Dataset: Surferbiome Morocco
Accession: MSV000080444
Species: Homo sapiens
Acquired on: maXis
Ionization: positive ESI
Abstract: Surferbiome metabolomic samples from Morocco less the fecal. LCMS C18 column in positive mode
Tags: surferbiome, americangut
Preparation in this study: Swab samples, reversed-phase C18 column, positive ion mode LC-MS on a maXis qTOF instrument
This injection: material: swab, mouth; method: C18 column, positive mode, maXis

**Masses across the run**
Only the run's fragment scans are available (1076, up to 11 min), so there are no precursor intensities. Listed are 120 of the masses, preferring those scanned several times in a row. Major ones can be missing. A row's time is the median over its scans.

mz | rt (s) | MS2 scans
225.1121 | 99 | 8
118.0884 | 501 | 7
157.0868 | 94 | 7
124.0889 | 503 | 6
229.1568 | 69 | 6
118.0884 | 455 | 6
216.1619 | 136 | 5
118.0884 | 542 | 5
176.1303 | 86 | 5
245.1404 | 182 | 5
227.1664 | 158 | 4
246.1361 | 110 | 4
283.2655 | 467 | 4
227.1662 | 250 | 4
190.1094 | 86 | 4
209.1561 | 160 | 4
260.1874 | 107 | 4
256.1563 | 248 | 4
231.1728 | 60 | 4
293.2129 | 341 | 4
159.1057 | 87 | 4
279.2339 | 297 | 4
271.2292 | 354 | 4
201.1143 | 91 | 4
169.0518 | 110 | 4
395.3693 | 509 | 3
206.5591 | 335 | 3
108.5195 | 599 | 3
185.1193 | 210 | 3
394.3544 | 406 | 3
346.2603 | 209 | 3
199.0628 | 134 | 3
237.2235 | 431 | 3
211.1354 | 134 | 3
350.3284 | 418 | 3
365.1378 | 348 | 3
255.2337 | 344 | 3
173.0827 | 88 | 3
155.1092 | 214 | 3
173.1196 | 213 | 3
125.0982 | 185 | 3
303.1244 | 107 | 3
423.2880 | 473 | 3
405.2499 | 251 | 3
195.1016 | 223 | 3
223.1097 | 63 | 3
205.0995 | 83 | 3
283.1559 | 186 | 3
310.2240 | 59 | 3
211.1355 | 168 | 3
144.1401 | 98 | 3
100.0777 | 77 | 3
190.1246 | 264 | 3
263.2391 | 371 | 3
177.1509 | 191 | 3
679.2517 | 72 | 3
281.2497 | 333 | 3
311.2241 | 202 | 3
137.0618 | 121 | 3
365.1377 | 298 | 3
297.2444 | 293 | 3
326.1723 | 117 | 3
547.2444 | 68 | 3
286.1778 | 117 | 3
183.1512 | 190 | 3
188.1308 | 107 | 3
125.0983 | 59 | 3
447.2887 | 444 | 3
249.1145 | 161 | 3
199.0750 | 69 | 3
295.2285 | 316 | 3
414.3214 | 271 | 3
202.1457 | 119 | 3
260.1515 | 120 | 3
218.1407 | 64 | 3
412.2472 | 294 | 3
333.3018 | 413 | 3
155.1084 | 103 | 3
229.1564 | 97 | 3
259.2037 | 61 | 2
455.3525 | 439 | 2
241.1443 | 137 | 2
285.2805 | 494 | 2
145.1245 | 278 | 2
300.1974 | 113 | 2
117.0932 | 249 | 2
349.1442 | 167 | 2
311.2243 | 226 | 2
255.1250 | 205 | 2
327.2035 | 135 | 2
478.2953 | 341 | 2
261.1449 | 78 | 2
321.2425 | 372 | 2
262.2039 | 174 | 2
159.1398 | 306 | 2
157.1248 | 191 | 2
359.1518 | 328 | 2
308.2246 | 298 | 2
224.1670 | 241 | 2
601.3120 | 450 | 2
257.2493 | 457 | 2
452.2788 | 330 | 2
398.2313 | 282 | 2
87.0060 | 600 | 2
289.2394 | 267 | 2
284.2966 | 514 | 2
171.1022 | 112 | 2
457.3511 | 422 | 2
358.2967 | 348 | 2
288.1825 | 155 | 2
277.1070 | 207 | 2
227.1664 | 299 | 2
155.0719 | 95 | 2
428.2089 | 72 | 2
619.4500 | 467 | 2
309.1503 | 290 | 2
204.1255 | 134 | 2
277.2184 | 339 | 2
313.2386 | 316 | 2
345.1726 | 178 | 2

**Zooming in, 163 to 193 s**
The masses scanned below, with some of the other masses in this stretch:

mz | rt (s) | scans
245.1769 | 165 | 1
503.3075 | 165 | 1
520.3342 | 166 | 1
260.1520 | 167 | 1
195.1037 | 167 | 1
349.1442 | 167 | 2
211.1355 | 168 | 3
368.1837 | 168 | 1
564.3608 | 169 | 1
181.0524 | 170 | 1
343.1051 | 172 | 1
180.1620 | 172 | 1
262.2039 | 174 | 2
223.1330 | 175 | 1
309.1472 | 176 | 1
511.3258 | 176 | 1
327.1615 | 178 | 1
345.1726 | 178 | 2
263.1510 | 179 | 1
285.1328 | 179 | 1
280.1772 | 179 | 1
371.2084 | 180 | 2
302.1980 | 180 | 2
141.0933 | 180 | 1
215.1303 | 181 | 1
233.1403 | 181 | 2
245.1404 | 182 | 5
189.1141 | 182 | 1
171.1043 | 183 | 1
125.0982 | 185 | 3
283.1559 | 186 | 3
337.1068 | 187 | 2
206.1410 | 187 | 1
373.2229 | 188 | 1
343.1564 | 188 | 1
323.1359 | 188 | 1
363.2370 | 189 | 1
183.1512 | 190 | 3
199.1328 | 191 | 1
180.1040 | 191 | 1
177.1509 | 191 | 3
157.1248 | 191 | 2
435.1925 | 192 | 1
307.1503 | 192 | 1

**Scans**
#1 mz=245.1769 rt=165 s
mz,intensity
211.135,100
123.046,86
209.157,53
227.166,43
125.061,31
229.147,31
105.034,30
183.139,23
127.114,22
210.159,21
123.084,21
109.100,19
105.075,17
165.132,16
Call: Tentative composition C13H25O4+. (p = 0.66).
Peak assignments:
- 229.147: C12H21O4+ (loss of CH4)
- 227.166: C13H23O3+ (loss of H2O)
- 211.135: C12H19O3+
- 209.157: C13H21O2+ (loss of 2 H2O)
- 183.139: C11H19O2+ (loss of C2H6O2)
- 127.114: C8H15O+
- 125.061: C7H9O2+
- 123.046: C7H7O2+
- 105.034: C7H5O+

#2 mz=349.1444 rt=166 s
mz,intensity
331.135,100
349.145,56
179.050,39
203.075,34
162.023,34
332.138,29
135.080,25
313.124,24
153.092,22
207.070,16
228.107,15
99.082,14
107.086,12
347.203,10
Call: Mass differences fit H2O to 331.135, 2 H2O to 313.124. Tentative formulas, best first: C14H25N2O6S+, score 0.22.

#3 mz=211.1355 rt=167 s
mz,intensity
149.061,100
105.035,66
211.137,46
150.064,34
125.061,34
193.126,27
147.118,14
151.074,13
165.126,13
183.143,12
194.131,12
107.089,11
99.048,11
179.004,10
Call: Tentative composition C12H19O3+. (p = 0.81).
Peak assignments:
- 211.137: C12H19O3+ (precursor)
- 149.061: C9H9O2+
- 147.118: C11H15+ (loss of CH2O2 + H2O)
- 125.061: C7H9O2+ (loss of C5H10O)
- 105.035: C7H5O+

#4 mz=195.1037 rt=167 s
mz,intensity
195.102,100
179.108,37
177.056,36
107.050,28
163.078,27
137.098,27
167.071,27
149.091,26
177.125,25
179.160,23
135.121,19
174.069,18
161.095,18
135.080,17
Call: Tentative composition C11H15O3+.

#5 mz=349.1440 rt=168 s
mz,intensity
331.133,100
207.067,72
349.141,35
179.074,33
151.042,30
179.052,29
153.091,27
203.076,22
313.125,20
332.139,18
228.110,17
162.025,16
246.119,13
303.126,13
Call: Mass differences fit H2O to 331.133, 2 H2O to 313.125. Tentative formulas, best first: C14H25N2O6S+, score 0.33.

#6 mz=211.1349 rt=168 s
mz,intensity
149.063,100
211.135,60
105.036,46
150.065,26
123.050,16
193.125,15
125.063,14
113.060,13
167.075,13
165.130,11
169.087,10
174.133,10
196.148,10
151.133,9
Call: The ion is C12H19O3+. (p = 0.92).
Peak assignments:
- 211.135: C12H19O3+ (precursor)
- 193.125: C12H17O2+ (loss of H2O)
- 169.087: C9H13O3+ (loss of C3H6)
- 165.130: C11H17O+ (loss of CH2O2)
- 149.063: C9H9O2+
- 113.060: C6H9O2+ (loss of C6H10O)
- 105.036: C7H5O+

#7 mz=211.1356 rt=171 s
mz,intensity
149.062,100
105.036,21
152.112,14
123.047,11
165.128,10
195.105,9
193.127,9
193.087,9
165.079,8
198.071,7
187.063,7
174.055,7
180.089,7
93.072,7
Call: The ion is C12H19O3+. This scan alone may not settle the call. (p = 0.95).
Peak assignments:
- 195.105: C11H15O3+ (loss of CH4)
- 165.128: C11H17O+ (loss of CH2O2)
- 149.062: C9H9O2+
- 93.072: C7H9+

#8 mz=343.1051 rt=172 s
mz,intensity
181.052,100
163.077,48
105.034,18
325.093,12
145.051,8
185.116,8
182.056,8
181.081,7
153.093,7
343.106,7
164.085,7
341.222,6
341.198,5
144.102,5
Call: The ion is C15H19O9+. (p = 0.99).
Peak assignments:
- 343.106: C15H19O9+ (precursor)
- 325.093: C15H17O8+ (loss of H2O)
- 181.052: C9H9O4+
- 163.077: C10H11O2+
- 153.093: C9H13O2+
- 145.051: C6H9O4+
- 105.034: C7H5O+

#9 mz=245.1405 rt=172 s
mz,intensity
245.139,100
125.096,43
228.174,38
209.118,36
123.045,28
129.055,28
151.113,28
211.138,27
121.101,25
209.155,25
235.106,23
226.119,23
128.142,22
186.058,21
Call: Tentative composition C12H21O5+.

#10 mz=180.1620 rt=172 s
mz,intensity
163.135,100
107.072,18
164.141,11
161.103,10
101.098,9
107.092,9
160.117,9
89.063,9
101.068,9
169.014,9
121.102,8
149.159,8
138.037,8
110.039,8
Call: Mass differences fit NH3 to 163.135. By mass alone: 121.102 C9H13+.

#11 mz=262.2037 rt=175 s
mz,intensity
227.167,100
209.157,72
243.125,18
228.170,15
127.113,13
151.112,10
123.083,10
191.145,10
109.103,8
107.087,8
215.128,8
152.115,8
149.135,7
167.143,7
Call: C13H28NO4+; most likely C13H24O4 as [M+NH4]+. No structure assigned. (p = 0.91).
Peak assignments:
- 227.167: C13H23O3+ (loss of H2O + NH3)
- 209.157: C13H21O2+ (loss of 2 H2O + NH3)
- 191.145: C13H19O+
- 167.143: C11H19O+
- 151.112: C10H15O+
- 149.135: C11H17+
- 127.113: C8H15O+
- 123.083: C8H11O+
- 109.103: C8H13+
- 107.087: C8H11+

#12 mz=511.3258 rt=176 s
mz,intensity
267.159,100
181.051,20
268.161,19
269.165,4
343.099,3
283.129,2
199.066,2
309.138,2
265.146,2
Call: Appears at about the same time as scan 11, and the two masses fit one molecule, C13H24O4, as [M+NH4]+ there and [2M+Na]+ here. So this ion is probably C26H48NaO8+.
Peak assignments:
- 181.051: C9H9O4+

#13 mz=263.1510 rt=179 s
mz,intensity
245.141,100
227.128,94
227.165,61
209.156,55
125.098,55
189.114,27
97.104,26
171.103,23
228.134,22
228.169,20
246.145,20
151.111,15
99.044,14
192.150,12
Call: Probably MG 9:1;O2, C12H22O6, as [M+H]+. (p = 0.70).
Peak assignments:
- 245.141: C12H21O5+ (loss of H2O)
- 227.128: C12H19O4+ (loss of 2 H2O)
- 189.114: C9H17O4+ (loss of C3H6O2)
- 171.103: C9H15O3+ (loss of C3H8O3)
- 125.098: C8H13O+
- 99.044: C5H7O2+

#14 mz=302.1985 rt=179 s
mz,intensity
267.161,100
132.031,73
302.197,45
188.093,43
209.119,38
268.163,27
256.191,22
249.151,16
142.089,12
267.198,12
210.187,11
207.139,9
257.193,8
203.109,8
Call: The ion is C15H28NO5+. (p = 1.00).
Peak assignments:
- 302.197: C15H28NO5+ (precursor)
- 267.161: C15H23O4+ (loss of H2O + NH3)
- 256.191: C14H26NO3+ (loss of CH2O2)
- 249.151: C15H21O3+ (loss of 2 H2O + NH3)
- 210.187: C13H24NO+ (loss of C2H4O4)
- 209.119: C12H17O3+
- 207.139: C13H19O2+
- 203.109: C13H15O2+
- 188.093: C8H14NO4+

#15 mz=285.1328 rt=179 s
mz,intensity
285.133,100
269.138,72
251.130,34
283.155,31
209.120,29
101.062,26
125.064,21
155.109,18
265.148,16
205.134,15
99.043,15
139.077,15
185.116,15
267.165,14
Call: Elutes with scan 13, and together they fit one molecule, C12H22O6, as [M+H]+ there and [M+Na]+ here. The ion is then C12H22NaO6+.

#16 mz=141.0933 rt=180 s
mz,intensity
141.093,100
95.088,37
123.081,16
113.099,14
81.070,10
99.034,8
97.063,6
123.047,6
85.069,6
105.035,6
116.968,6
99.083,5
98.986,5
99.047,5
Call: Tentative composition C8H13O2+.

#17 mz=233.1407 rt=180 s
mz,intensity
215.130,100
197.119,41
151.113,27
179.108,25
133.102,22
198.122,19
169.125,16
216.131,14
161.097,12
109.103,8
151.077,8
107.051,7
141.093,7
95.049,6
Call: C11H21O5+; most likely C11H20O5 as [M+H]+. No structure assigned. (p = 0.95).
Ranked candidates for C11H20O5 [M+H]+:
- 3-hydroxyundecanedioic acid, O=C(O)CCCCCCCC(O)CC(=O)O, p=0.19
- something else, p=0.81
Peak assignments:
- 215.130: C11H19O4+ (loss of H2O)
- 197.119: C11H17O3+ (loss of 2 H2O)
- 179.108: C11H15O2+ (loss of 3 H2O)
- 169.125: C10H17O2+ (loss of CH2O2 + H2O)
- 161.097: C11H13O+
- 151.113: C10H15O+
- 151.077: C9H11O2+
- 141.093: C8H13O2+ (loss of C3H8O3)
- 133.102: C10H13+
- 109.103: C8H13+
- 107.051: C7H7O+
- 95.049: C6H7O+

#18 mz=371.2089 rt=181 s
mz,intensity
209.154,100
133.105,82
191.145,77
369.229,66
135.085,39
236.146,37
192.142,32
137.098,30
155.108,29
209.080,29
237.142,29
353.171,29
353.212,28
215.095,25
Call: Tentative composition C19H31O7+. This scan alone may not settle the call. Some main peaks are unassigned, so the spectrum may be mixed.

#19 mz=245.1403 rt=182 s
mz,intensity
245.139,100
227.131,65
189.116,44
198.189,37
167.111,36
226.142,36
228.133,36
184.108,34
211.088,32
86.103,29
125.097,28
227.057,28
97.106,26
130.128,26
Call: Tentative composition C12H21O5+. This scan alone may not settle the call. Some main peaks are unassigned, so the spectrum may be mixed.

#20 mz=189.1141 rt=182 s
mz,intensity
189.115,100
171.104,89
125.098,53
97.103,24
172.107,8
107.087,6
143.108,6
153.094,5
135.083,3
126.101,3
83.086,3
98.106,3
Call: Neutral formula C9H16O4 ([M+H]+); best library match Azelaic acid, SMILES C(CCCCCC(=O)O)CC(=O)O. A positional isomer or stereoisomer could give the same spectrum.
Peak assignments:
- 189.115: C9H17O4+ (precursor)
- 171.104: C9H15O3+ (loss of H2O)
- 153.094: C9H13O2+ (loss of 2 H2O)
- 143.108: C8H15O2+ (loss of CH2O2)
- 125.098: C8H13O+ (loss of CH2O2 + H2O)
- 107.087: C8H11+
- 97.103: C7H13+ (loss of C2H4O4)
- 83.086: C6H11+

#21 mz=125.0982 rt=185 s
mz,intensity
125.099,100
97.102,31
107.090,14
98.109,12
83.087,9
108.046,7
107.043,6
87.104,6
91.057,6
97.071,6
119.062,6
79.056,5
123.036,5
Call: The ion is C8H13O+. This scan alone may not settle the call.

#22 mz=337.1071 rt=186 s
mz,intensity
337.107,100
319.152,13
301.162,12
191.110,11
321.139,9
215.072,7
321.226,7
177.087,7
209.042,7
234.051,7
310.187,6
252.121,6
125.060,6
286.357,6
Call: Tentative composition C18H18NaO5+. This scan alone may not settle the call.

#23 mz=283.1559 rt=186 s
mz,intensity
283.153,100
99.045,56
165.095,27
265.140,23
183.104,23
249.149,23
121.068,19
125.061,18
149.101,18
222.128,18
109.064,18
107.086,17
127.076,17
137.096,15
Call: Mass differences fit C6H10O4 to 137.096.

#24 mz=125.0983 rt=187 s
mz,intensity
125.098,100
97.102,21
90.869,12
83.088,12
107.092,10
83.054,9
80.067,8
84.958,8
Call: The ion is C8H13O+. This scan alone may not settle the call.

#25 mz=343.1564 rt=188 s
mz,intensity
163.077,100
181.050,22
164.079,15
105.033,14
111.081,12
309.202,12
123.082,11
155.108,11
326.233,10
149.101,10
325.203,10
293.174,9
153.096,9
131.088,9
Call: Likely Di(propylene glycol) dibenzoate, CC(COCC(C)OC(=O)c1ccccc1)OC(=O)c1ccccc1 or a close isomer (C20H22O5, [M+H]+). (p = 0.74).
Ranked candidates for C20H22O5 [M+H]+:
- Di(propylene glycol) dibenzoate, CC(COCC(C)OC(=O)c1ccccc1)OC(=O)c1ccccc1, p=0.43
- something else, p=0.57
Peak assignments:
- 181.050: C9H9O4+
- 163.077: C10H11O2+
- 155.108: C9H15O2+
- 131.088: C10H11+
- 123.082: C8H11O+
- 111.081: C7H11O+
- 105.033: C7H5O+

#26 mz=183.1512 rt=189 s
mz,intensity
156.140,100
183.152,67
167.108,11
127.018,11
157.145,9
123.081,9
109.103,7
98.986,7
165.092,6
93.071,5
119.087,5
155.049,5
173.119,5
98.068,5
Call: C10H19N2O+; most likely C10H18N2O as [M+H]+. No structure assigned. This scan alone may not settle the call. (p = 0.92).
Peak assignments:
- 183.152: C10H19N2O+ (precursor)
- 156.140: C9H18NO+ (loss of HCN)
- 123.081: C8H11O+ (loss of C2H8N2)
- 119.087: C9H11+
- 109.103: C8H13+ (loss of C2H6N2O)
- 93.071: C7H9+ (loss of C3H10N2O)

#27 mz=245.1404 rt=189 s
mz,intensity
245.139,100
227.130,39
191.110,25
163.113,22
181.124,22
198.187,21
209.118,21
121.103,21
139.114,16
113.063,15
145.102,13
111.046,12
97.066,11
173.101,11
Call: Tentative composition C12H21O5+. (p = 0.67).
Ranked candidates for C12H20O5 [M+H]+:
- 6-Oxododecanedioic acid, O=C(O)CCCCCC(=O)CCCCC(=O)O, p=0.06
- 4-Oxododecanedioic acid, O=C(O)CCCCCCCC(=O)CCC(=O)O, p=0.05
- something else, p=0.89
Peak assignments:
- 245.139: C12H21O5+ (precursor)
- 227.130: C12H19O4+ (loss of H2O)
- 209.118: C12H17O3+ (loss of 2 H2O)
- 191.110: C12H15O2+ (loss of 3 H2O)
- 181.124: C11H17O2+ (loss of CH2O2 + H2O)
- 163.113: C11H15O+
- 145.102: C11H13+
- 139.114: C9H15O+
- 121.103: C9H13+
- 111.046: C6H7O2+
- 97.066: C6H9O+

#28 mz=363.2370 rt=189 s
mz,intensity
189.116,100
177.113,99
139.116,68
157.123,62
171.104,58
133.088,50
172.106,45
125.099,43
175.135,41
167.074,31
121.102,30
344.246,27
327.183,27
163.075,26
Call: No confident match or formula.

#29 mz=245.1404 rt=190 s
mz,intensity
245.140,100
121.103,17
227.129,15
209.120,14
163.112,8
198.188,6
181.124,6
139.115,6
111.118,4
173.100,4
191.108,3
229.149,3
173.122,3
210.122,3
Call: The ion is C12H21O5+. (p = 0.94).
Peak assignments:
- 245.140: C12H21O5+ (precursor)
- 227.129: C12H19O4+ (loss of H2O)
- 209.120: C12H17O3+ (loss of 2 H2O)
- 191.108: C12H15O2+ (loss of 3 H2O)
- 181.124: C11H17O2+ (loss of CH2O2 + H2O)
- 163.112: C11H15O+
- 121.103: C9H13+
- 111.118: C8H15+

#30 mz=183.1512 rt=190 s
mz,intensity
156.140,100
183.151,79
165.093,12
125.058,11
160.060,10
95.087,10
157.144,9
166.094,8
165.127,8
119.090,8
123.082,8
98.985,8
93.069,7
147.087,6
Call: C10H19N2O+; most likely C10H18N2O as [M+H]+. No structure assigned. This scan alone may not settle the call. (p = 0.92).
Peak assignments:
- 183.151: C10H19N2O+ (precursor)
- 156.140: C9H18NO+ (loss of HCN)
- 123.082: C8H11O+ (loss of C2H8N2)
- 95.087: C7H11+ (loss of C3H8N2O)

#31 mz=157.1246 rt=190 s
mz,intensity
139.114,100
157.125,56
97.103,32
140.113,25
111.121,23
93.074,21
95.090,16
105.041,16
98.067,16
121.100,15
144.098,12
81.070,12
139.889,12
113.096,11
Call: The ion is C9H17O2+. This scan alone may not settle the call.

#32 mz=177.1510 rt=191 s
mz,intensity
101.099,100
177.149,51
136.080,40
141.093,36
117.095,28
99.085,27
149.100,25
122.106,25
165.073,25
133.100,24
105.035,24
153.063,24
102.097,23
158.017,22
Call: By mass alone: 101.099 C6H13O+.

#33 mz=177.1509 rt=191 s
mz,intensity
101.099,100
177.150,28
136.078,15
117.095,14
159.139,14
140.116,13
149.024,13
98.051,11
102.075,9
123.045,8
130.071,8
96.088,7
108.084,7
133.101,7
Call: By mass alone: 101.099 C6H13O+. Tentative formulas, best first: C9H21O3+, score 0.13.

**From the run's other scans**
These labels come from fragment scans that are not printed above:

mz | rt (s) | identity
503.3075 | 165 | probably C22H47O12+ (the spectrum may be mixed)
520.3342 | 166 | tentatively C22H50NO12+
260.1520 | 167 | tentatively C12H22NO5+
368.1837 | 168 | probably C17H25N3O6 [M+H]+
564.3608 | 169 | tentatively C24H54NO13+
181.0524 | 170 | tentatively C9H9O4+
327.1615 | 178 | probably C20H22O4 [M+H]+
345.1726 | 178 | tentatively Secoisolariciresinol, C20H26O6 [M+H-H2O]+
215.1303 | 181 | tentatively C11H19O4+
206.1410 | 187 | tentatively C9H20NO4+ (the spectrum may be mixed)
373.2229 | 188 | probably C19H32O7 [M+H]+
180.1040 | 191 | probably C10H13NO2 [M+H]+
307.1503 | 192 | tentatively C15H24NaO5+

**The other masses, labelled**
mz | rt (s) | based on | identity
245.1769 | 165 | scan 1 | tentatively C13H25O4+
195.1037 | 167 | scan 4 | tentatively C11H15O3+
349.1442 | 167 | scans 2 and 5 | not assigned
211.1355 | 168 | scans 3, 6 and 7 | tentatively C12H19O3+
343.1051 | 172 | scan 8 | C15H19O9+
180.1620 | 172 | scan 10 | not assigned
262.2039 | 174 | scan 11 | probably C13H24O4 [M+NH4]+
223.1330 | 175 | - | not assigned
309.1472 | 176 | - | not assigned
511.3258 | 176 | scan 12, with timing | probably [2M+Na]+ of the molecule that gives 262.2039 (C13H24O4)
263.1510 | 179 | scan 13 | likely MG 9:1;O2, C12H22O6 [M+H]+
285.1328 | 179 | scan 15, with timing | probably [M+Na]+ of the molecule that gives 263.1510 (likely MG 9:1;O2)
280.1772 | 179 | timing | probably [M+NH4]+ of the molecule that gives 263.1510 (likely MG 9:1;O2)
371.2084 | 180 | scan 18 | tentatively C19H31O7+ (the spectrum may be mixed)
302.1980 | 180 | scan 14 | C15H28NO5+
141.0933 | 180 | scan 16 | tentatively C8H13O2+
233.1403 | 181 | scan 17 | probably C11H20O5 [M+H]+
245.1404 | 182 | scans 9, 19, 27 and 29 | tentatively C12H21O5+
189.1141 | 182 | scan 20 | putatively Azelaic acid, C9H16O4 [M+H]+
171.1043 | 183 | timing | probably [M+H-H2O]+ of the molecule that gives 189.1141 (putatively Azelaic acid)
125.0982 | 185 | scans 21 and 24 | probably C8H13O+
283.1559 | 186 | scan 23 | not assigned
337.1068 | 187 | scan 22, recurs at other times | tentatively C18H18NaO5+ (perhaps background, or a peak's tail)
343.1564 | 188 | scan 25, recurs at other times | likely Di(propylene glycol) dibenzoate or an isomer, C20H22O5 [M+H]+, usually a lab contaminant (perhaps background, or a peak's tail)
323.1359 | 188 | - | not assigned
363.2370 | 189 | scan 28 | not assigned
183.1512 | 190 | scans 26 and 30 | probably C10H18N2O [M+H]+
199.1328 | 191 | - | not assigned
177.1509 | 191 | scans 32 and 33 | not assigned
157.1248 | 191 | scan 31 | probably C9H17O2+
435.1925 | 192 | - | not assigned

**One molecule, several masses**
- At 174 s, 2 masses probably come from one molecule, C13H24O4: 262.2039 [M+NH4]+ and 511.3258 [2M+Na]+.
- At 179 s, 3 masses probably come from one molecule, likely MG 9:1;O2 (C12H22O6): 263.1510 [M+H]+, 285.1328 [M+Na]+ and 280.1772 [M+NH4]+.
- At 182 s, 2 masses probably come from one molecule, putatively Azelaic acid (C9H16O4): 189.1141 [M+H]+ and 171.1043 [M+H-H2O]+.